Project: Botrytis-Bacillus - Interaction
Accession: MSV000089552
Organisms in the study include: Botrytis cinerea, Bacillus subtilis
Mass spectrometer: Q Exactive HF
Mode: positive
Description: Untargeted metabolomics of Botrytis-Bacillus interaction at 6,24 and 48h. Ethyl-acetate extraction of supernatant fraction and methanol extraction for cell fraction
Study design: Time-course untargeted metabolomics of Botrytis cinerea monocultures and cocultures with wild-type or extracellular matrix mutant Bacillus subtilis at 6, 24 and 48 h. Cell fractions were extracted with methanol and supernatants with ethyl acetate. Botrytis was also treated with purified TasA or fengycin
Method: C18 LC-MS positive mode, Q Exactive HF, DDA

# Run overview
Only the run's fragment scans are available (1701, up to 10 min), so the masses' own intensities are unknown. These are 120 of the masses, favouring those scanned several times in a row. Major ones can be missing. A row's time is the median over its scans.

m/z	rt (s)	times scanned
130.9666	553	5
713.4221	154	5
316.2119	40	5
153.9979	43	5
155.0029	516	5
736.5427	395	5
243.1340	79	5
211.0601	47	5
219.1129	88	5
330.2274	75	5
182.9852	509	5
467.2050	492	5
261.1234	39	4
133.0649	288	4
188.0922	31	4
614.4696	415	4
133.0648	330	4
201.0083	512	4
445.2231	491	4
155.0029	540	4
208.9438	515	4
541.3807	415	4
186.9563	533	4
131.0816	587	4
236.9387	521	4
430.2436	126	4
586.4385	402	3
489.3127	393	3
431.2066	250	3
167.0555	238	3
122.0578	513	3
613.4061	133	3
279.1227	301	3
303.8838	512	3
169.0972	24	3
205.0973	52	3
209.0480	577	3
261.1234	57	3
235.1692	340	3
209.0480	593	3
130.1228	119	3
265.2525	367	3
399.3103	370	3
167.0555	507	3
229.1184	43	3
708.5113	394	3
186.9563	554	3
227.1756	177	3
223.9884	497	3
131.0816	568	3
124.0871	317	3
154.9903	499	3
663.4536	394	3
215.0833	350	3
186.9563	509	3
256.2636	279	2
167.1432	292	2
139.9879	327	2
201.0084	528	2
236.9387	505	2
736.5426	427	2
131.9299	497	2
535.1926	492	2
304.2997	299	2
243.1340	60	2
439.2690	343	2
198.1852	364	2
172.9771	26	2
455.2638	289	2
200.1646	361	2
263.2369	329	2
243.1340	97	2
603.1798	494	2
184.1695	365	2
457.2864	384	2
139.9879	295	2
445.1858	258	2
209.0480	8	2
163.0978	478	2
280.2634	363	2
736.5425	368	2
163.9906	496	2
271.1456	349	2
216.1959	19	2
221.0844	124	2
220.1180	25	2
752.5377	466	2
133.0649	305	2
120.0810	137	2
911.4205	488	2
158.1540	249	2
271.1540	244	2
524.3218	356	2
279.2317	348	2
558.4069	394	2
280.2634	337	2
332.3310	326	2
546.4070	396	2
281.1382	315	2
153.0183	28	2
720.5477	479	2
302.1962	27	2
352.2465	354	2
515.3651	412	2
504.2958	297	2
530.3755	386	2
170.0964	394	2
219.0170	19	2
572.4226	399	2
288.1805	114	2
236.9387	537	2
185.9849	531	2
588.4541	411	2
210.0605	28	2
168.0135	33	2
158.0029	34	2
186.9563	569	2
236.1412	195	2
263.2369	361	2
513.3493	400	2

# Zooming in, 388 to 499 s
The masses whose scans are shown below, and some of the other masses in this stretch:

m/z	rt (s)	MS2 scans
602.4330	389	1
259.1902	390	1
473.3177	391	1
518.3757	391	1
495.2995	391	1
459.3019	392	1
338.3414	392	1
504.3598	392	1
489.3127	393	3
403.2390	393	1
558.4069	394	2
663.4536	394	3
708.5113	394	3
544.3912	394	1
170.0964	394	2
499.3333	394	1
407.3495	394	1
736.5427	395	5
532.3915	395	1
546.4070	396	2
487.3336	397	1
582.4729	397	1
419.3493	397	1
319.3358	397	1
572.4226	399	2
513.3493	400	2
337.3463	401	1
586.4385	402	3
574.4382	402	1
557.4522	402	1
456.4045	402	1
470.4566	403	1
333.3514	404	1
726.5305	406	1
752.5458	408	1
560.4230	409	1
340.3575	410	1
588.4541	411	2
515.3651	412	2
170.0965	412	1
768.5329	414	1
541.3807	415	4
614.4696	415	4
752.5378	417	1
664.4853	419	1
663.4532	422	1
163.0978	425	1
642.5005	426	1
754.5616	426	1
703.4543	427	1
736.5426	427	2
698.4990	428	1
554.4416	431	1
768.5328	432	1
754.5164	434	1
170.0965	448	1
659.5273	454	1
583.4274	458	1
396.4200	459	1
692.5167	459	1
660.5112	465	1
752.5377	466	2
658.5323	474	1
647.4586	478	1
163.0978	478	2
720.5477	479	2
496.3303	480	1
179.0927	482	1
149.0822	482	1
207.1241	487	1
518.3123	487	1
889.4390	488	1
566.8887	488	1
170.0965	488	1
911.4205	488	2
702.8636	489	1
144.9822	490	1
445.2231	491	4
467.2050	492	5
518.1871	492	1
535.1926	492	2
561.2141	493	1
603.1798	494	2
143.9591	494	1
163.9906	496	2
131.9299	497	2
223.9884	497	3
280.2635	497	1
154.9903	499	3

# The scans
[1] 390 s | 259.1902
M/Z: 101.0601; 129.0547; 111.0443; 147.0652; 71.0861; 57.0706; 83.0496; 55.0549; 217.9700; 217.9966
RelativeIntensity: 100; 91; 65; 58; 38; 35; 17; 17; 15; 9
Likely Mono(2-ethylhexyl) adipate, CCCCC(CC)COC(=O)CCCCC(=O)O or a close isomer (C14H26O4, [M+H]+). (p = 0.83). Likely class: Fatty Acyls.
Peak assignments: 147.0652 C6H11O4+ | 129.0547 C6H9O3+ | 111.0443 C6H7O2+ | 101.0601 C5H9O2+ | 83.0496 C5H7O+ | 71.0861 C5H11+ | 57.0706 C4H9+ | 55.0549 C4H7+
Structure candidates for C14H26O4 [M+H]+, most likely first: Mono(2-ethylhexyl) adipate, CCCCC(CC)COC(=O)CCCCC(=O)O 28% | Diisobutyl adipate, CC(C)COC(=O)CCCCC(=O)OCC(C)C 4% | none of these 68%

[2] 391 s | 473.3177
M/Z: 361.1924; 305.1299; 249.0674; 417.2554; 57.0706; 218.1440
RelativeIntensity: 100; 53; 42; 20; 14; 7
C29H46O3P+; most likely C29H45O3P as [M+H]+. No structure assigned.

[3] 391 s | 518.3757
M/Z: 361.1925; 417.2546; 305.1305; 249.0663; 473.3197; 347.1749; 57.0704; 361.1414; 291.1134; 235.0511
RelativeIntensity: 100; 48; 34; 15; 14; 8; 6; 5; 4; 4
Tentative composition C31H53NO3P+. Another ion of the same compound would help confirm this.

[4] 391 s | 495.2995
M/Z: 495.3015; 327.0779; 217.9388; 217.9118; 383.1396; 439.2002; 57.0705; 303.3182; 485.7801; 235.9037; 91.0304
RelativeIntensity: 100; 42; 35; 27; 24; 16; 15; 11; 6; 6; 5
Appears at about the same time as scan 2, and the two masses fit one molecule, C29H45O3P, as [M+H]+ there and [M+Na]+ here. So this ion is probably C29H45NaO3P+.

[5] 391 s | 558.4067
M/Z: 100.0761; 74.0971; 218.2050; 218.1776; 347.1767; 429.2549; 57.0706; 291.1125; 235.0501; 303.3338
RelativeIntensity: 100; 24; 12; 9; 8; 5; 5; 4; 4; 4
Low-mass fragments fit 100.0761 C5H10NO+, 74.0971 C4H12N+.

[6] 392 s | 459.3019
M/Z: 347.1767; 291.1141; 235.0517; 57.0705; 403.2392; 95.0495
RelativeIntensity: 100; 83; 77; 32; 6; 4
C28H44O3P+; most likely C28H43O3P as [M+H]+. No structure assigned.

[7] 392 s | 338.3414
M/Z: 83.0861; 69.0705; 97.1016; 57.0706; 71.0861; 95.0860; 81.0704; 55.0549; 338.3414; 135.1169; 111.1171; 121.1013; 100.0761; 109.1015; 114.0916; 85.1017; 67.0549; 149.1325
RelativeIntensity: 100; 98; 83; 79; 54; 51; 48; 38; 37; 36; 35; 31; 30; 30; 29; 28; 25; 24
C22H44NO+; most likely C22H43NO as [M+H]+. No structure assigned. (p = 0.94).
Peak assignments: 338.3414 C22H44NO+ precursor | 149.1325 C11H17+ | 135.1169 C10H15+ | 121.1013 C9H13+ | 114.0916 C6H12NO+ | 111.1171 C8H15+ | 109.1015 C8H13+ | 100.0761 C5H10NO+ | 97.1016 C7H13+ | 95.0860 C7H11+ | 85.1017 C6H13+ | 83.0861 C6H11+ | 81.0704 C6H9+ | 71.0861 C5H11+ | 69.0705 C5H9+ | 67.0549 C5H7+ | 57.0706 C4H9+ | 55.0549 C4H7+

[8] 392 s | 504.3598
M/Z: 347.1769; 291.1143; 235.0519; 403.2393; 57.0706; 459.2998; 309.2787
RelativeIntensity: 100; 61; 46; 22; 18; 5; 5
The ion is C30H51NO3P+. Another ion of the same compound would help confirm this.

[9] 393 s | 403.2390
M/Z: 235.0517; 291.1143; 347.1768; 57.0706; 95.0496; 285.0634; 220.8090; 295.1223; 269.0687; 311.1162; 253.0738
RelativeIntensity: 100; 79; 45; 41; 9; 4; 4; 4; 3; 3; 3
C24H36O3P+; most likely C24H35O3P as [M+H]+. No structure assigned. (p = 0.96). Likely class: Benzene and substituted derivatives.
Peak assignments: 235.0517 C12H12O3P+ | 57.0706 C4H9+
Structure candidates for C24H35O3P [M+H]+, most likely first: CC(C)(C)c1ccc(OP(O)Oc2ccccc2C(C)(C)C)c(C(C)(C)C)c1 10% | CC(C)(C)c1cc(C(C)(C)C)c(OP(O)Oc2ccccc2)c(C(C)(C)C)c1 (in silico) 4% | CC(C)(C)c1ccc(OP(O)Oc2ccc(C(C)(C)C)cc2C(C)(C)C)cc1 3% | none of these 83%

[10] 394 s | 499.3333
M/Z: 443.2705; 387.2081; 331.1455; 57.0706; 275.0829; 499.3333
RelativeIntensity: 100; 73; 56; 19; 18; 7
Tentative composition C31H48O3P+.

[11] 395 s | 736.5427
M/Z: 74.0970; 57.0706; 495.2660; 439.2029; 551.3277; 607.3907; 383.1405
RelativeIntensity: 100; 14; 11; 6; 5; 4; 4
Tentative composition C51H71NNaO+. This scan alone may not settle the call. (p = 0.86).
Peak assignments: 495.2660 C35H36NaO+ | 74.0970 C4H12N+ | 57.0706 C4H9+

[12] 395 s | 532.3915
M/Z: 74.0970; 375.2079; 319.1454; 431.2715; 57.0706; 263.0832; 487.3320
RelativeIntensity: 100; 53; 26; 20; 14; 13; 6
The ion is C32H55NO3P+. (p = 0.92). Likely class: Benzene and substituted derivatives.
Peak assignments: 431.2715 C26H40O3P+ | 263.0832 C14H16O3P+ | 57.0706 C4H9+

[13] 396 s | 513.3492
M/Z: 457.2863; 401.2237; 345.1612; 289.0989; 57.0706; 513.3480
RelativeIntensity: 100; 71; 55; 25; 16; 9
Tentative composition C32H50O3P+.

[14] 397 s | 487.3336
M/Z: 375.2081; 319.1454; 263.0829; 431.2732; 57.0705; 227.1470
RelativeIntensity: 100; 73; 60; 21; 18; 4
C30H48O3P+; most likely C30H47O3P as [M+H]+. No structure assigned.

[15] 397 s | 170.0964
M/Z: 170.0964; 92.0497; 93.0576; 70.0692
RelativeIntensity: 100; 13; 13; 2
The ion is C12H12N+. (p = 1.00).
Peak assignments: 170.0964 C12H12N+ precursor | 93.0576 C6H7N+• | 92.0497 C6H6N+ (C6H6 lost)

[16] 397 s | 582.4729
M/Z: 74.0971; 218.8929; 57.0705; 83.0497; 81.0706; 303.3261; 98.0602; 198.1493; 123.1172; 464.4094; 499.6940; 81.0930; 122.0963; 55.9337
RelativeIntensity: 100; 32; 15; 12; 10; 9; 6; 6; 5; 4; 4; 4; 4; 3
Low-mass fragments fit 98.0602 C5H8NO+, 83.0497 C5H7O+, 81.0706 C6H9+, 74.0971 C4H12N+, 57.0705 C4H9+.

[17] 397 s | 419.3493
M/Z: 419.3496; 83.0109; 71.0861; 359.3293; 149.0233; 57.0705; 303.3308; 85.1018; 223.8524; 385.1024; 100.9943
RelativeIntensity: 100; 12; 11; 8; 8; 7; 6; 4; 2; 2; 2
Tentative composition C25H48NaO3+. (p = 0.66).
Peak assignments: 419.3496 C25H48NaO3+ precursor | 359.3293 C23H44NaO+ (C2H4O2 lost) | 85.1018 C6H13+ | 83.0109 C2H4NaO2+ | 71.0861 C5H11+ | 57.0705 C4H9+

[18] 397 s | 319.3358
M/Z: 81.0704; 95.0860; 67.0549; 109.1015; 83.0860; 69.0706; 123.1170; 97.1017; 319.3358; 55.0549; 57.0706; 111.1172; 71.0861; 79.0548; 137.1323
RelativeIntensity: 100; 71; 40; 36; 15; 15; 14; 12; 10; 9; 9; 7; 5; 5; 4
The ion is C23H43+. (p = 0.99).
Peak assignments: 319.3358 C23H43+ precursor | 137.1323 C10H17+ | 123.1170 C9H15+ | 111.1172 C8H15+ | 109.1015 C8H13+ | 97.1017 C7H13+ | 95.0860 C7H11+ | 83.0860 C6H11+ | 81.0704 C6H9+ | 79.0548 C6H7+ | 71.0861 C5H11+ | 69.0706 C5H9+ | 67.0549 C5H7+ | 57.0706 C4H9+ | 55.0549 C4H7+

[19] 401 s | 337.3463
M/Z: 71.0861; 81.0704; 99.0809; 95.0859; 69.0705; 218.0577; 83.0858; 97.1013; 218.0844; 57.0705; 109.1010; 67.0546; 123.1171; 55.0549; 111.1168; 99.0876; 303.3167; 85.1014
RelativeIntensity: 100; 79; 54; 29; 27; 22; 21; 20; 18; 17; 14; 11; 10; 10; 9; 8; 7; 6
The ion is C23H45O+. (p = 0.94).
Peak assignments: 123.1171 C9H15+ | 111.1168 C8H15+ | 109.1010 C8H13+ | 99.0809 C6H11O+ | 97.1013 C7H13+ | 95.0859 C7H11+ | 85.1014 C6H13+ | 83.0858 C6H11+ | 81.0704 C6H9+ | 71.0861 C5H11+ | 69.0705 C5H9+ | 67.0546 C5H7+ | 57.0705 C4H9+ | 55.0549 C4H7+
Structure candidates for C23H46O2 [M+H-H2O]+, most likely first: 6-Hydroxy-4-tricosanone, CCCCCCCCCCCCCCCCCC(O)CC(=O)CCC 11% | CCCCCCCCCCCCCCCCCCCC(=O)CCCO (in silico) 4% | none of these 85%

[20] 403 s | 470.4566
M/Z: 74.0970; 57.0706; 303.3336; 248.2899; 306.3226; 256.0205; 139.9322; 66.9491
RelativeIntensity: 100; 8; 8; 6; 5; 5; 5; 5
The ion is C29H60NO3+. This scan alone may not settle the call. (p = 0.94).
Peak assignments: 74.0970 C4H12N+ | 57.0706 C4H9+

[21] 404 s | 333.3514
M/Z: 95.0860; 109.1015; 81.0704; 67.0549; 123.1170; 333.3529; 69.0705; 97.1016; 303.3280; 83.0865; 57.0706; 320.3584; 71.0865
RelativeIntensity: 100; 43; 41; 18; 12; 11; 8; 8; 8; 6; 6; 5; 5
The ion is C24H45+. (p = 0.94).
Peak assignments: 333.3529 C24H45+ precursor | 123.1170 C9H15+ | 109.1015 C8H13+ | 97.1016 C7H13+ | 95.0860 C7H11+ | 83.0865 C6H11+ | 81.0704 C6H9+ | 71.0865 C5H11+ | 69.0705 C5H9+ | 67.0549 C5H7+ | 57.0706 C4H9+

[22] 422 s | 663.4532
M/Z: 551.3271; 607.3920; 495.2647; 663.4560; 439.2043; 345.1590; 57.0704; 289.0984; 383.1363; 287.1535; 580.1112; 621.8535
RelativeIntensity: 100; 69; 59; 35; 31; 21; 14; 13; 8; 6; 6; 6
The ion is C42H64O4P+. This scan alone may not settle the call.

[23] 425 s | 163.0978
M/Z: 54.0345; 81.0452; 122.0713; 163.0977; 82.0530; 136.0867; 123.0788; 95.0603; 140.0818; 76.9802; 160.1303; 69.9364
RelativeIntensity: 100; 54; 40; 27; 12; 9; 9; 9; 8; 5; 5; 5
The ion is C8H11N4+. (p = 1.00).
Peak assignments: 163.0977 C8H11N4+ precursor | 136.0867 C7H10N3+ (HCN lost) | 122.0713 C6H8N3+ (C2H3N lost) | 95.0603 C5H7N2+ (C3H4N2 lost) | 81.0452 C4H5N2+ (C4H6N2 lost) | 54.0345 C3H4N+

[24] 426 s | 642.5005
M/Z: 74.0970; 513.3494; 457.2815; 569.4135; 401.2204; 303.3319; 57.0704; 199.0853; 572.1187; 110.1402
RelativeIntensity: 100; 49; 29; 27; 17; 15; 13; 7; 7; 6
Low-mass fragments fit 74.0970 C4H12N+, 57.0704 C4H9+.

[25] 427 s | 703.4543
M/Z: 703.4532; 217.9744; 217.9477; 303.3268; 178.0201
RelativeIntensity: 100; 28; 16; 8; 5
Tentative composition C42H64NaO7+. Another ion of the same compound would help confirm this.

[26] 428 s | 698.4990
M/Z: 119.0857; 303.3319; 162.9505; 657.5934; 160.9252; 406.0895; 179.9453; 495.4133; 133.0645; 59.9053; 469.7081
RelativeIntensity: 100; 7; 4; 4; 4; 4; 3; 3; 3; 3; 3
Tentative composition C42H68NO7+. (p = 0.72).
Peak assignments: 119.0857 C9H11+

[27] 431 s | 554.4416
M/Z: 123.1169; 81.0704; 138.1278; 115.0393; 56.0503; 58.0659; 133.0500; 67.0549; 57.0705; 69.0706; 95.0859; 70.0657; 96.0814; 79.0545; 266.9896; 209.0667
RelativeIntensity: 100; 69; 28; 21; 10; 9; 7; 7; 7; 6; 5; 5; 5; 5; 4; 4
Tentative composition C32H60NO6+. (p = 0.76).
Peak assignments: 138.1278 C9H16N+ | 133.0500 C5H9O4+ | 123.1169 C9H15+ | 115.0393 C5H7O3+ | 96.0814 C6H10N+ | 95.0859 C7H11+ | 81.0704 C6H9+ | 79.0545 C6H7+ | 70.0657 C4H8N+ | 69.0706 C5H9+ | 67.0549 C5H7+ | 58.0659 C3H8N+ | 57.0705 C4H9+ | 56.0503 C3H6N+

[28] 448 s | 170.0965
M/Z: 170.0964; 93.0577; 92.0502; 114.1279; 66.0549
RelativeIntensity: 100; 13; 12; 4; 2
The ion is C12H12N+. (p = 1.00). Likely class: Benzene and substituted derivatives.
Peak assignments: 170.0964 C12H12N+ precursor | 93.0577 C6H7N+• | 92.0502 C6H6N+ (C6H6 lost)

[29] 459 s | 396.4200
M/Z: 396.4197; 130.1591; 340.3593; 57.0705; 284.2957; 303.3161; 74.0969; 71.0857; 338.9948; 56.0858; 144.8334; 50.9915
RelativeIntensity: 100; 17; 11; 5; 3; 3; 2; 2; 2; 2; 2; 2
C26H54NO+; most likely C26H53NO as [M+H]+. No structure assigned. (p = 0.96). Likely class: Fatty Acyls.
Peak assignments: 396.4197 C26H54NO+ precursor | 340.3593 C22H46NO+ (C4H8 lost) | 284.2957 C18H38NO+ | 130.1591 C8H20N+ | 74.0969 C4H12N+ | 71.0857 C5H11+ | 57.0705 C4H9+
Structure candidates for C26H53NO [M+H]+, most likely first: N,N-dibutyloctadecanamide, CCCCCCCCCCCCCCCCCC(=O)N(CCCC)CCCC 35% | N,N-bis(2-methylpropyl)octadecanamide, CCCCCCCCCCCCCCCCCC(=O)N(CC(C)C)CC(C)C 7% | none of these 58%

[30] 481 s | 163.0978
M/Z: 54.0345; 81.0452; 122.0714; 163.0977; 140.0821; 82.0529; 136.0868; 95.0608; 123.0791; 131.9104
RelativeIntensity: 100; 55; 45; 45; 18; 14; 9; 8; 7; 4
The ion is C8H11N4+. (p = 1.00).
Peak assignments: 163.0977 C8H11N4+ precursor | 136.0868 C7H10N3+ (HCN lost) | 122.0714 C6H8N3+ (C2H3N lost) | 95.0608 C5H7N2+ (C3H4N2 lost) | 81.0452 C4H5N2+ (C4H6N2 lost) | 54.0345 C3H4N+

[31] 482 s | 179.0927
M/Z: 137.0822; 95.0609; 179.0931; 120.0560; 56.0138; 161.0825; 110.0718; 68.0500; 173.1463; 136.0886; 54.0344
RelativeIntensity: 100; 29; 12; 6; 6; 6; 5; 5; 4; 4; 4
The ion is C8H11N4O+. (p = 1.00).
Peak assignments: 179.0931 C8H11N4O+ precursor | 161.0825 C8H9N4+ (H2O lost) | 137.0822 C6H9N4+ (C2H2O lost) | 120.0560 C6H6N3+ (C2H5NO lost) | 110.0718 C5H8N3+ (C3H3NO lost) | 95.0609 C5H7N2+ (C3H4N2O lost) | 68.0500 C4H6N+ | 56.0138 C2H2NO+

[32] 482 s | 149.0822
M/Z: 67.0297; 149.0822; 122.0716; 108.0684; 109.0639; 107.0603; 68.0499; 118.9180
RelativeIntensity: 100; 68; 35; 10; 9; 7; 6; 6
The ion is C7H9N4+. (p = 1.00).
Peak assignments: 149.0822 C7H9N4+ precursor | 122.0716 C6H8N3+ (HCN lost) | 107.0603 C6H7N2+ (CH2N2 lost) | 68.0499 C4H6N+ (C3H3N3 lost) | 67.0297 C3H3N2+ (C4H6N2 lost)

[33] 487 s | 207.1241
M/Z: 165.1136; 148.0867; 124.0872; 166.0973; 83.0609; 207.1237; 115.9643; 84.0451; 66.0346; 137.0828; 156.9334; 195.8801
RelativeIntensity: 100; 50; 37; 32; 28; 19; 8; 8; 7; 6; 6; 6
The ion is C10H15N4O+. (p = 1.00).
Peak assignments: 207.1237 C10H15N4O+ precursor | 166.0973 C8H12N3O+ (C2H3N lost) | 165.1136 C8H13N4+ (C2H2O lost) | 148.0867 C8H10N3+ (C2H5NO lost) | 137.0828 C6H9N4+ (C4H6O lost) | 124.0872 C6H10N3+ (C4H5NO lost) | 84.0451 C4H6NO+ | 83.0609 C4H7N2+ | 66.0346 C4H4N+

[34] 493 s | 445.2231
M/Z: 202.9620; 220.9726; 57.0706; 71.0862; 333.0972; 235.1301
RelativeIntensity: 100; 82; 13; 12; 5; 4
Docusate, CCCCC(CC)COC(=O)CC(C(=O)OCC(CC)CCCC)S(=O)(=O)O; C20H38O7S, [M+Na]+. No standard was run. (p = 0.90). Likely class: Fatty Acyls.
Peak assignments: 220.9726 C4H6NaO7S+ | 202.9620 C4H4NaO6S+ | 71.0862 C5H11+ | 57.0706 C4H9+
Structure candidates for C20H38O7S [M+Na]+, most likely first: Docusate, CCCCC(CC)COC(=O)CC(C(=O)OCC(CC)CCCC)S(=O)(=O)O 90% | none of these 10%

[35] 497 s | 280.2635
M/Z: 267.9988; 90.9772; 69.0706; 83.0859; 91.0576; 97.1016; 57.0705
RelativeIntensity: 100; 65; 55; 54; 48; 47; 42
Tentative composition C18H34NO+. Some main peaks are unassigned, so the spectrum may be mixed.

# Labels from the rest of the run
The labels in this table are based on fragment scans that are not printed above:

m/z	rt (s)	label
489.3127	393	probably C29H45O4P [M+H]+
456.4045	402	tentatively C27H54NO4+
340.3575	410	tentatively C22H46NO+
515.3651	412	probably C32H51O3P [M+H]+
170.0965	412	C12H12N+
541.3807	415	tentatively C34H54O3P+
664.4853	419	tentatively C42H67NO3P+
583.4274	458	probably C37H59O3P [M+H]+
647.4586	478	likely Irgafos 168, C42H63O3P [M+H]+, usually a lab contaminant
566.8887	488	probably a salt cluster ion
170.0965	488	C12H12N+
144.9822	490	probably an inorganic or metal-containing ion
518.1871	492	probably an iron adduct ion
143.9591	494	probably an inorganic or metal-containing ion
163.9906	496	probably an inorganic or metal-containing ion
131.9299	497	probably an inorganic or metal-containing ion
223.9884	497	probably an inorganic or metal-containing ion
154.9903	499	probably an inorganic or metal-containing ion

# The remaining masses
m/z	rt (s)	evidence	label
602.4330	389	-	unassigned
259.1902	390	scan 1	likely Mono(2-ethylhexyl) adipate or an isomer, C14H26O4 [M+H]+, usually a lab contaminant
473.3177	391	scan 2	probably C29H45O3P [M+H]+
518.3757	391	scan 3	tentatively C31H53NO3P+
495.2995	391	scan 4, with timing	probably [M+Na]+ of the molecule that gives 473.3177 (C29H45O3P)
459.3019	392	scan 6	probably C28H43O3P [M+H]+
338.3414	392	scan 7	probably C22H43NO [M+H]+
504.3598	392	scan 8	probably C30H51NO3P+
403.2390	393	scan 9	probably C24H35O3P [M+H]+
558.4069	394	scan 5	unassigned
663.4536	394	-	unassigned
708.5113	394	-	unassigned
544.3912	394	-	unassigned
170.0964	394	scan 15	C12H12N+
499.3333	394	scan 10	tentatively C31H48O3P+
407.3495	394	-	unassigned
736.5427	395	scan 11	tentatively C51H71NNaO+
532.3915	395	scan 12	C32H55NO3P+
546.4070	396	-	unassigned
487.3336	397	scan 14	probably C30H47O3P [M+H]+
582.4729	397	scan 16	unassigned
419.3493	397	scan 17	tentatively C25H48NaO3+
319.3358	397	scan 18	C23H43+
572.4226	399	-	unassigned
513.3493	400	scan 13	tentatively C32H50O3P+
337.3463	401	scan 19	C23H45O+
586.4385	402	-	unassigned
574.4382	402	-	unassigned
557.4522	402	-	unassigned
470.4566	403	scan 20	probably C29H60NO3+
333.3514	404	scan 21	C24H45+
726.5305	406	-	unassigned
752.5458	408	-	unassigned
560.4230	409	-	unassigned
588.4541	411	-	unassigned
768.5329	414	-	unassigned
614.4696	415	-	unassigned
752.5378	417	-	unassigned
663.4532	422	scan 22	probably C42H64O4P+
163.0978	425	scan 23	C8H11N4+
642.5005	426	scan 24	unassigned
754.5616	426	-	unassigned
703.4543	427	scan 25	tentatively C42H64NaO7+
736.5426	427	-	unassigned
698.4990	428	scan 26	tentatively C42H68NO7+
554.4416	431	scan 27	tentatively C32H60NO6+
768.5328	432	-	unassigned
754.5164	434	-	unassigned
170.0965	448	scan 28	C12H12N+
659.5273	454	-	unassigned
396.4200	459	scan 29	probably C26H53NO [M+H]+
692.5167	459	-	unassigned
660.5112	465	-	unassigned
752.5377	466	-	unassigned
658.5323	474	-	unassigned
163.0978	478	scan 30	C8H11N4+
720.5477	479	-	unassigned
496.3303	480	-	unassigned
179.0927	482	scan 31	C8H11N4O+
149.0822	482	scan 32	C7H9N4+
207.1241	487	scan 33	C10H15N4O+
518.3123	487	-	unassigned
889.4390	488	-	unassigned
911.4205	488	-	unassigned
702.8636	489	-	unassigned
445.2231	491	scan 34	Docusate, C20H38O7S [M+Na]+, usually a lab contaminant
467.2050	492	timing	probably [M+2Na-H]+ of the molecule that gives 445.2231 (Docusate), usually a lab contaminant
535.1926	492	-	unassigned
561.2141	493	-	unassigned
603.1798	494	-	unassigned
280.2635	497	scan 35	tentatively C18H34NO+ (the spectrum may be mixed)

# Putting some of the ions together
- At 391 s, 2 masses probably come from one molecule, C29H45O3P: 473.3177 [M+H]+ and 495.2995 [M+Na]+.
- At 491 s, 2 masses probably come from one molecule, Docusate (C20H38O7S), usually a lab contaminant: 445.2231 [M+Na]+ and 467.2050 [M+2Na-H]+.